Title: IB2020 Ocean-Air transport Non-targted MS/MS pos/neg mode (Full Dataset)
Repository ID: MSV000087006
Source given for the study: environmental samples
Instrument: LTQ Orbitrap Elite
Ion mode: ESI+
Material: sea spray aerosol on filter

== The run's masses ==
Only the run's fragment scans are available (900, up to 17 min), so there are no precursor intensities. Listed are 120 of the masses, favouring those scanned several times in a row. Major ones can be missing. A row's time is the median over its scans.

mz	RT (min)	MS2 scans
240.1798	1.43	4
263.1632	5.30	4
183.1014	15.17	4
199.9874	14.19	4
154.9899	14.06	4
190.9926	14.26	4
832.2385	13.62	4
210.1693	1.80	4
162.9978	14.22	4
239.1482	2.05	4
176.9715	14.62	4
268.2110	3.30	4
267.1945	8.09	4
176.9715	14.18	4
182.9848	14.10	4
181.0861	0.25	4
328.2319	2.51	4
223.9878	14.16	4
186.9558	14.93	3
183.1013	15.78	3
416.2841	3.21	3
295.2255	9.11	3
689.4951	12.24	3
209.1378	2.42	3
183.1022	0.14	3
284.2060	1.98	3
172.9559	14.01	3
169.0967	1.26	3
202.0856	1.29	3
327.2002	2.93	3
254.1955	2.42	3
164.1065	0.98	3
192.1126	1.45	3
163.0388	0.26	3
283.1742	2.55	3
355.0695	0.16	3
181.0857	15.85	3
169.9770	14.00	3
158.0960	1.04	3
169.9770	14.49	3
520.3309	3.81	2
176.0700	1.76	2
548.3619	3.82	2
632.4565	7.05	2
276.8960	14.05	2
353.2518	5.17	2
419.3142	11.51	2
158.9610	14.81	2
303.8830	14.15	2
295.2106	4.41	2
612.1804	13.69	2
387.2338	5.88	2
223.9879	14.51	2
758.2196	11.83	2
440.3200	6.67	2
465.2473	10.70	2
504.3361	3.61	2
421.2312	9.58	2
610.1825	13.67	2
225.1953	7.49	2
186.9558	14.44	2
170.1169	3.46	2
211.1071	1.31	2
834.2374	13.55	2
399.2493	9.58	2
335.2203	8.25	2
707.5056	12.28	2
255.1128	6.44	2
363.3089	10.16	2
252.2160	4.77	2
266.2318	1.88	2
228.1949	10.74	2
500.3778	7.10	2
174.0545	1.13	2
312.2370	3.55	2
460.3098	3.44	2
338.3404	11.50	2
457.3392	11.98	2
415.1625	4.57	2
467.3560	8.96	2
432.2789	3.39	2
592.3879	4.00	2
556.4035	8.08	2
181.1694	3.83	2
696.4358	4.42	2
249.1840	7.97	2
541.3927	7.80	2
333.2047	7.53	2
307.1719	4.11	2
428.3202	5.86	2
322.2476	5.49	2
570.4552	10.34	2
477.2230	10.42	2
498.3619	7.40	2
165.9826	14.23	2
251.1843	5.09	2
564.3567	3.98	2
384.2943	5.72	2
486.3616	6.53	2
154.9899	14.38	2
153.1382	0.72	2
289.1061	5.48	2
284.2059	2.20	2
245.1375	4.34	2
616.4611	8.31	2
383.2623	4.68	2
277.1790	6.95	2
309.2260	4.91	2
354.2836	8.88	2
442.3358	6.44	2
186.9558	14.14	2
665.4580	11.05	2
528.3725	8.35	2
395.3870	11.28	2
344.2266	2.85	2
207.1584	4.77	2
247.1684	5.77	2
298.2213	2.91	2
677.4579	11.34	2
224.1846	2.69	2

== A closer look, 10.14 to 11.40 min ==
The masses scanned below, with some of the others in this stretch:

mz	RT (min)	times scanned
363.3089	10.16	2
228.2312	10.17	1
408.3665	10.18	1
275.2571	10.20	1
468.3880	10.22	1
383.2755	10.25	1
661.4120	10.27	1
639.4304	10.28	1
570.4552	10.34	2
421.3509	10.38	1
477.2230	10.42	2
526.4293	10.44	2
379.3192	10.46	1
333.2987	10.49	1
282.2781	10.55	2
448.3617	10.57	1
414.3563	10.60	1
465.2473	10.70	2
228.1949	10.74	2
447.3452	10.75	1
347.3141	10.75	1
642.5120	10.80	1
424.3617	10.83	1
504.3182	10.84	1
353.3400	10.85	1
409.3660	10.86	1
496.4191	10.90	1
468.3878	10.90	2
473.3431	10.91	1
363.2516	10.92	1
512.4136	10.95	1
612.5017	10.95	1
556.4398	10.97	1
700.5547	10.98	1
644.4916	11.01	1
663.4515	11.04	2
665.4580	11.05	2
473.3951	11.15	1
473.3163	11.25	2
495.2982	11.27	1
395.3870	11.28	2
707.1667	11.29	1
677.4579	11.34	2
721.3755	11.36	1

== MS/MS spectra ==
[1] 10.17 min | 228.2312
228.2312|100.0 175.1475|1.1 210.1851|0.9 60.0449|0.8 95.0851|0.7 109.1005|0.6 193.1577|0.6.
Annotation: Ion formula probably C14H30NO+. A better scan would help confirm this.

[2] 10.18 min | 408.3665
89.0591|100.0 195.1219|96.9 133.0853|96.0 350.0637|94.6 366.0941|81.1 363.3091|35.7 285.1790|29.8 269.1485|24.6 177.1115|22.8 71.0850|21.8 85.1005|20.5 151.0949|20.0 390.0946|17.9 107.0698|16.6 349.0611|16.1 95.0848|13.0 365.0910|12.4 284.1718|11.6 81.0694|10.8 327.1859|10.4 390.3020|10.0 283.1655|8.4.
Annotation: C22H50NO5+; most likely C22H46O5 as [M+NH4]+. No structure assigned.
Possible structures for C22H46O5 [M+NH4]+ (probability):
- 38% 2-[2-[2-(2-tetradecoxyethoxy)ethoxy]ethoxy]ethanol, CCCCCCCCCCCCCCOCCOCCOCCOCCO
- 62% none of these
Peaks:
- 71.0850 C5H11+
- 81.0694 C6H9+
- 85.1005 C6H13+
- 95.0848 C7H11+
- 107.0698 C4H11O3+
- 151.0949 C6H15O4+
- 195.1219 C8H19O5+
- 363.3091 C20H43O5+ (loss of C2H7N)

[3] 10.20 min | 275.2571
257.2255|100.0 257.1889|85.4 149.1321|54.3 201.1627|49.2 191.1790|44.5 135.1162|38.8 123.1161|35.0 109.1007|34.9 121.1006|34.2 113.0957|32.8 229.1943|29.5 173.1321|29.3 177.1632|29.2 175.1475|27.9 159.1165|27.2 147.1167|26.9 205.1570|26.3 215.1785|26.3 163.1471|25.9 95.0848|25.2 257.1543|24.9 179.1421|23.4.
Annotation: Composition C16H35O3+; not identified further. A better scan would help confirm this.

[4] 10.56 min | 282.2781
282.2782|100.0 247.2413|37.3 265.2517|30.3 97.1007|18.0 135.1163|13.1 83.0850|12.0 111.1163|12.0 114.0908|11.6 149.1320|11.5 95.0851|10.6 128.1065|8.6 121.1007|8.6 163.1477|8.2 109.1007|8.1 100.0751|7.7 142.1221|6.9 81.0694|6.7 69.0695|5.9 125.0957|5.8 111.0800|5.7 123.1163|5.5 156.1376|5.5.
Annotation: Tentatively the lipid FA 18:1 amide (C18H35NO, [M+H]+).
Peaks:
- 69.0695 C5H9+
- 81.0694 C6H9+
- 83.0850 C6H11+ (loss of C12H25NO)
- 95.0851 C7H11+ (loss of C11H25NO)
- 97.1007 C7H13+ (loss of C11H23NO)
- 100.0751 C5H10NO+ (loss of C13H26)
- 109.1007 C8H13+ (loss of C10H23NO)
- 111.0800 C7H11O+ (loss of C11H25N)
- 111.1163 C8H15+ (loss of C10H21NO)
- 114.0908 C6H12NO+ (loss of C12H24)
- 121.1007 C9H13+
- 123.1163 C9H15+ (loss of C9H21NO)
- 125.0957 C8H13O+ (loss of C10H23N)
- 128.1065 C7H14NO+ (loss of C11H22)
- 135.1163 C10H15+
- 142.1221 C8H16NO+ (loss of C10H20)
- 149.1320 C11H17+
- 156.1376 C9H18NO+ (loss of C9H18)
- 247.2413 C18H31+ (loss of H2O + NH3)
- 265.2517 C18H33O+ (loss of NH3)
- 282.2782 C18H36NO+ precursor

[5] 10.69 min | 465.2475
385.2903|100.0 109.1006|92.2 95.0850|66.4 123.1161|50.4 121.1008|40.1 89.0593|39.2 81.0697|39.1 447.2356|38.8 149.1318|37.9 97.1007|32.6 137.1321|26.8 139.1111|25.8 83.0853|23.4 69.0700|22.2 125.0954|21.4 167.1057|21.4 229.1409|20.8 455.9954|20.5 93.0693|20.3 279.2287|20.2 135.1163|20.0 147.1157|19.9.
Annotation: Ion formula probably C25H37O8+. A better scan would help confirm this.
Peaks:
- 69.0700 C5H9+
- 81.0697 C6H9+
- 83.0853 C6H11+
- 89.0593 C4H9O2+
- 93.0693 C7H9+
- 95.0850 C7H11+
- 97.1007 C7H13+
- 109.1006 C8H13+
- 121.1008 C9H13+
- 123.1161 C9H15+
- 125.0954 C8H13O+
- 135.1163 C10H15+
- 137.1321 C10H17+
- 139.1111 C9H15O+
- 147.1157 C11H15+
- 149.1318 C11H17+
- 167.1057 C10H15O2+
- 447.2356 C25H35O7+ (loss of H2O)

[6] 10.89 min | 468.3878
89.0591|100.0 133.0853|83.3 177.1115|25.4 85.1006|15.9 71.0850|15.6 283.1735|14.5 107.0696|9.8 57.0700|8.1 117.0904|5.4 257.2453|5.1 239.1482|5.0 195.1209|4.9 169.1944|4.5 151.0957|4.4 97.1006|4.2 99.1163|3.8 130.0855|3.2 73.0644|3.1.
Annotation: C24H54NO7+; most likely C24H50O7 as [M+NH4]+. No structure assigned. Class: Organooxygen compounds.
Possible structures for C24H50O7 [M+NH4]+ (probability):
- 38% Hexaethylene glycol monododecyl ether, CCCCCCCCCCCCOCCOCCOCCOCCOCCOCCO
- 5% CCCCCCCCCCC(C)OCCOCCOCCOCCOCCOCCO (in silico)
- 57% none of these
Peaks:
- 57.0700 C4H9+
- 71.0850 C5H11+
- 85.1006 C6H13+
- 97.1006 C7H13+
- 107.0696 C4H11O3+
- 117.0904 C6H13O2+
- 151.0957 C6H15O4+
- 169.1944 C12H25+
- 195.1209 C8H19O5+
- 239.1482 C10H23O6+
- 283.1735 C12H27O7+ (loss of C12H27N)

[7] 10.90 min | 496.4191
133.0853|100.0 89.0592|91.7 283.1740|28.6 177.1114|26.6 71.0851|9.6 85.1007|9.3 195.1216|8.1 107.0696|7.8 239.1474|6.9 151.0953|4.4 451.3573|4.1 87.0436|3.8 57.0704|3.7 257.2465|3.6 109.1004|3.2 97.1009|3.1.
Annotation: C26H58NO7+; most likely C26H54O7 as [M+NH4]+. No structure assigned.
Peaks:
- 71.0851 C5H11+
- 85.1007 C6H13+
- 107.0696 C4H11O3+
- 151.0953 C6H15O4+
- 195.1216 C8H19O5+
- 239.1474 C10H23O6+
- 283.1740 C12H27O7+

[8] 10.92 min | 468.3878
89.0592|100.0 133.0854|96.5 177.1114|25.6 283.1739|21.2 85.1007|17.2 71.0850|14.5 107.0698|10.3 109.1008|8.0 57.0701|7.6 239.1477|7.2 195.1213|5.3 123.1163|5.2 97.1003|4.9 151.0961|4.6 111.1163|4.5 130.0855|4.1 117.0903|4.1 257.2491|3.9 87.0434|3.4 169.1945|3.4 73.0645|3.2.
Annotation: C24H54NO7+; most likely C24H50O7 as [M+NH4]+. No structure assigned. Class: Organooxygen compounds.
Possible structures for C24H50O7 [M+NH4]+ (probability):
- 38% Hexaethylene glycol monododecyl ether, CCCCCCCCCCCCOCCOCCOCCOCCOCCOCCO
- 5% CCCCCCCCCCC(C)OCCOCCOCCOCCOCCOCCO (in silico)
- 57% none of these
Peaks:
- 57.0701 C4H9+
- 71.0850 C5H11+
- 85.1007 C6H13+
- 97.1003 C7H13+
- 107.0698 C4H11O3+
- 109.1008 C8H13+
- 111.1163 C8H15+
- 117.0903 C6H13O2+
- 123.1163 C9H15+
- 151.0961 C6H15O4+
- 195.1213 C8H19O5+
- 239.1477 C10H23O6+
- 283.1739 C12H27O7+ (loss of C12H27N)

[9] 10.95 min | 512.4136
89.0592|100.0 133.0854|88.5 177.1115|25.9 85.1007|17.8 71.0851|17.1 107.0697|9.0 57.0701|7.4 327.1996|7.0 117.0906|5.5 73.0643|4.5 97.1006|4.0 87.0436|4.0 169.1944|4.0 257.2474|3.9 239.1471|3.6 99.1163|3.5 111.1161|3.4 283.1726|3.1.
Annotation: Tentatively Dodecylheptaglycol, CCCCCCCCCCCCOCCOCCOCCOCCOCCOCCOCCO or a related isomer (C26H54O8, [M+NH4]+). Class: Organooxygen compounds.
Peaks:
- 57.0701 C4H9+
- 71.0851 C5H11+
- 73.0643 C4H9O+
- 85.1007 C6H13+
- 89.0592 C4H9O2+
- 107.0697 C4H11O3+
- 117.0906 C6H13O2+
- 133.0854 C6H13O3+
- 177.1115 C8H17O4+
- 327.1996 C14H31O8+ (loss of C12H27N)

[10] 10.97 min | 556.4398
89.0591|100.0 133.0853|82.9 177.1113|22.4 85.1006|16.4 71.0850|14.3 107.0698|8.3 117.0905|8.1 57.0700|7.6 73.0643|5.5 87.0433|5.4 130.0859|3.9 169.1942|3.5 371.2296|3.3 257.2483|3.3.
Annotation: Tentatively Octaethylene glycol monododecyl ether, CCCCCCCCCCCCOCCOCCOCCOCCOCCOCCOCCOCCO or a related isomer (C28H58O9, [M+NH4]+). Class: Organooxygen compounds.
Peaks:
- 57.0700 C4H9+
- 71.0850 C5H11+
- 73.0643 C4H9O+
- 85.1006 C6H13+
- 87.0433 C4H7O2+
- 89.0591 C4H9O2+
- 107.0698 C4H11O3+
- 117.0905 C6H13O2+
- 133.0853 C6H13O3+
- 177.1113 C8H17O4+

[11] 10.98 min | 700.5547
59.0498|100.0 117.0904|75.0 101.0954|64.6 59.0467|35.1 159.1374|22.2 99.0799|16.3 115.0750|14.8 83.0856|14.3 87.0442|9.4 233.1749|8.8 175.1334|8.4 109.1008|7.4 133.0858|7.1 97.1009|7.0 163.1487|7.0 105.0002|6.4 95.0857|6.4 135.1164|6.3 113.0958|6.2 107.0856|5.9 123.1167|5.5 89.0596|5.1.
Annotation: C36H78NO11+; most likely C36H74O11 as [M+NH4]+. No structure assigned. Class: Organooxygen compounds.
Peaks:
- 59.0498 C3H7O+
- 83.0856 C6H11+
- 87.0442 C4H7O2+
- 89.0596 C4H9O2+
- 95.0857 C7H11+
- 97.1009 C7H13+
- 99.0799 C6H11O+
- 101.0954 C6H13O+
- 107.0856 C8H11+
- 109.1008 C8H13+
- 113.0958 C7H13O+
- 115.0750 C6H11O2+
- 117.0904 C6H13O2+
- 123.1167 C9H15+
- 133.0858 C6H13O3+
- 135.1164 C10H15+
- 159.1374 C9H19O2+

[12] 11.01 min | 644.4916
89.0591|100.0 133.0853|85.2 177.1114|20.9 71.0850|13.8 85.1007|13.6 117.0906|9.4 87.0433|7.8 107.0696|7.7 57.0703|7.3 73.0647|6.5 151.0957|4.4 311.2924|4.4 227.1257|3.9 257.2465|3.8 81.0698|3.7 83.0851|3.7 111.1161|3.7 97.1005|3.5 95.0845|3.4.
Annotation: Tentatively CCCCCCCCCCCCOCCOCCOCCOCCOCCOCCOCCOCCOCCOCCO or a related isomer (C32H66O11, [M+NH4]+). Class: Organooxygen compounds.
Peaks:
- 57.0703 C4H9+
- 71.0850 C5H11+
- 73.0647 C4H9O+
- 85.1007 C6H13+
- 87.0433 C4H7O2+
- 89.0591 C4H9O2+
- 107.0696 C4H11O3+
- 117.0906 C6H13O2+
- 133.0853 C6H13O3+
- 151.0957 C6H15O4+
- 177.1114 C8H17O4+
- 311.2924 C20H39O2+

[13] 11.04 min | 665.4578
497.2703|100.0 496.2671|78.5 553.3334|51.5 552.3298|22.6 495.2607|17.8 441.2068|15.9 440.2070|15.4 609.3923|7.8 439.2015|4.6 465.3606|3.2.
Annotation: Ion formula probably C42H64O4P+. What was isolated is the M+2 isotope of that ion.

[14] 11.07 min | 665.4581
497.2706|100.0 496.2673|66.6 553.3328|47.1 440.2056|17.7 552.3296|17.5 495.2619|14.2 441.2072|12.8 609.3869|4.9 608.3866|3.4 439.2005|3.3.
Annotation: Ion formula probably C42H64O4P+. What was isolated is the M+2 isotope of that ion.

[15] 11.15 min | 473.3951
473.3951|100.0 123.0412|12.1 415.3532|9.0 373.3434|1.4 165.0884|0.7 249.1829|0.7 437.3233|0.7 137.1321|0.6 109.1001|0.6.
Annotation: Candidate ion formulas, none certain: C29H54NaO3+ 0.09.

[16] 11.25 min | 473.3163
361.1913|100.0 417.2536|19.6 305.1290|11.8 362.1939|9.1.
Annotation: Ion formula probably C29H46O3P+. Class: Benzene and substituted derivatives.
Peaks:
- 305.1290 C17H22O3P+ (loss of C12H24)
- 361.1913 C21H30O3P+ (loss of C8H16)
- 417.2536 C25H38O3P+ (loss of C4H8)

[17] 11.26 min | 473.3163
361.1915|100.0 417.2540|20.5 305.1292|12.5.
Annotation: Ion formula probably C29H46O3P+. Class: Benzene and substituted derivatives.
Peaks:
- 305.1292 C17H22O3P+ (loss of C12H24)
- 361.1915 C21H30O3P+ (loss of C8H16)
- 417.2540 C25H38O3P+ (loss of C4H8)

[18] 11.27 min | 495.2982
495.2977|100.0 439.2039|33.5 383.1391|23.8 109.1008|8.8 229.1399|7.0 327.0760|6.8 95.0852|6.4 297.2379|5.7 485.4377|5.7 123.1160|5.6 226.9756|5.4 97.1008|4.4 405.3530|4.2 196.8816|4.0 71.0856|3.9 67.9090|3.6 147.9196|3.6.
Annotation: Ion formula probably C29H45NaO3P+. Another ion of the same compound would help confirm this.

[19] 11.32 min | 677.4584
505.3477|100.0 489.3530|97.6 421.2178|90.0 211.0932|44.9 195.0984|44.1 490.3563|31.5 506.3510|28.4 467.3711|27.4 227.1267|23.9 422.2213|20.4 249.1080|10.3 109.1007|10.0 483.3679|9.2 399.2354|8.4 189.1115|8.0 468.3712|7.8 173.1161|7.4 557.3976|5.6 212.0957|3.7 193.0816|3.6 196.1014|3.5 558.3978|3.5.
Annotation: Ion formula probably C37H66NaO9+.
Peaks:
- 109.1007 C8H13+
- 173.1161 C9H17O3+
- 189.1115 C9H17O4+
- 195.0984 C9H16NaO3+
- 211.0932 C9H16NaO4+
- 227.1267 C12H19O4+
- 249.1080 C12H18NaO4+
- 399.2354 C21H35O7+
- 421.2178 C21H34NaO7+
- 467.3711 C28H51O5+
- 489.3530 C28H50NaO5+ (loss of C9H16O4)
- 505.3477 C28H50NaO6+ (loss of C9H16O3)

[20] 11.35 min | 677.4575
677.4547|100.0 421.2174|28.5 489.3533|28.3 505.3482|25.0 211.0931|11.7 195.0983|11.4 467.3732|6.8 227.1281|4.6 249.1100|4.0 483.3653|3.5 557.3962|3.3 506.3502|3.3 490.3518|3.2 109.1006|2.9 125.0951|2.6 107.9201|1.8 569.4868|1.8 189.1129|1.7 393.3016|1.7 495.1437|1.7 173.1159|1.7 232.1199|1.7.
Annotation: Ion formula probably C37H66NaO9+.
Peaks:
- 109.1006 C8H13+
- 125.0951 C8H13O+
- 173.1159 C9H17O3+
- 195.0983 C9H16NaO3+
- 211.0931 C9H16NaO4+
- 421.2174 C21H34NaO7+
- 489.3533 C28H50NaO5+ (loss of C9H16O4)
- 505.3482 C28H50NaO6+ (loss of C9H16O3)
- 677.4547 C37H66NaO9+ precursor

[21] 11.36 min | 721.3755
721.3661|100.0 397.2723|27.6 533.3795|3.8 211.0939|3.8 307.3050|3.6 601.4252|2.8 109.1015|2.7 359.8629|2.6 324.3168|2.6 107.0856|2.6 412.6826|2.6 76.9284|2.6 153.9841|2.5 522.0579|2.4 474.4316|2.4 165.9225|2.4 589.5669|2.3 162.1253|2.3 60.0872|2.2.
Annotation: Losses from the precursor: C12H20O10 to 397.2723. Small ions: 107.0856 C8H11+.

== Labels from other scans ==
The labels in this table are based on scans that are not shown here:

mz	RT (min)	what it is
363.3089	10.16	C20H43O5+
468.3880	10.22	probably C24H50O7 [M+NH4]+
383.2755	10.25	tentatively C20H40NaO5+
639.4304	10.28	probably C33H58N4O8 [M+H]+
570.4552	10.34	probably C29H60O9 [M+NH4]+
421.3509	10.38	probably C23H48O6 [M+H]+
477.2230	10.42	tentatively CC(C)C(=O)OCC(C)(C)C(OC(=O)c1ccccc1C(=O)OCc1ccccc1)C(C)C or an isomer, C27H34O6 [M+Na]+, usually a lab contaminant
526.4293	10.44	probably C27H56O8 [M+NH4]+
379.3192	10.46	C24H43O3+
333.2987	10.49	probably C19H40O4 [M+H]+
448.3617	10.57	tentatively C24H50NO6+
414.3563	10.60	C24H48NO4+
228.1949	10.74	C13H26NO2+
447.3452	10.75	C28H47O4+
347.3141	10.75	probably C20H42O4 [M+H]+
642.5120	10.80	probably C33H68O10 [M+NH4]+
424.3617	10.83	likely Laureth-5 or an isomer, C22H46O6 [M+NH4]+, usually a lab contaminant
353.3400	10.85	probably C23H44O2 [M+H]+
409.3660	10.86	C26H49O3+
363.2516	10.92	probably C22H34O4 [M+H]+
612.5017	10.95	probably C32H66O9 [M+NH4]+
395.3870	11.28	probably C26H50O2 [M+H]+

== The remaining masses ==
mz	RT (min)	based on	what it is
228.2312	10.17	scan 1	tentatively C14H30NO+
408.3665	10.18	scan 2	probably C22H46O5 [M+NH4]+
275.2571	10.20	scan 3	probably C16H35O3+
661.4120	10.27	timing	probably [M+Na]+ of the molecule that gives 639.4304 (C33H58N4O8)
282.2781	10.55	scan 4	tentatively FA 18:1 amide, C18H35NO [M+H]+, usually a lab contaminant
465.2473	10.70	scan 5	tentatively C25H37O8+
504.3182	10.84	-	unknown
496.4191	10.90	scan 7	probably C26H54O7 [M+NH4]+
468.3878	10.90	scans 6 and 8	probably C24H50O7 [M+NH4]+, in a PEG-type series, so probably a contaminant
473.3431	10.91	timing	probably [M+Na]+ of the molecule that gives 468.3878 (C24H50O7), in a PEG-type series, so probably a contaminant
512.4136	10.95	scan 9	tentatively Dodecylheptaglycol or an isomer, C26H54O8 [M+NH4]+, usually a lab contaminant
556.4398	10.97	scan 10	tentatively Octaethylene glycol monododecyl ether or an isomer, C28H58O9 [M+NH4]+, usually a lab contaminant
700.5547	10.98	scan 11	probably C36H74O11 [M+NH4]+
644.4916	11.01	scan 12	tentatively CCCCCCCCCCCCOCCOCCOCCOCCOCCOCCOCCOCCOCCOCCO or an isomer, C32H66O11 [M+NH4]+, usually a lab contaminant
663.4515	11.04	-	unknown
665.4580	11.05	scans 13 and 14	perhaps an isotope peak of C42H64O4P+
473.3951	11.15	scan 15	unknown
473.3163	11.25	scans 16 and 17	tentatively C29H46O3P+
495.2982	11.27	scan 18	tentatively C29H45NaO3P+
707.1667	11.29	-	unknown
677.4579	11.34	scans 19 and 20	tentatively C37H66NaO9+
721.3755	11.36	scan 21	unknown

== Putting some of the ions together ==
- At 10.28 min, 2 masses probably come from one molecule, C33H58N4O8: 639.4304 [M+H]+ and 661.4120 [M+Na]+.
- At 10.90 min, 2 masses probably come from one molecule, C24H50O7, in a PEG-type series, so probably a contaminant: 468.3878 [M+NH4]+ and 473.3431 [M+Na]+.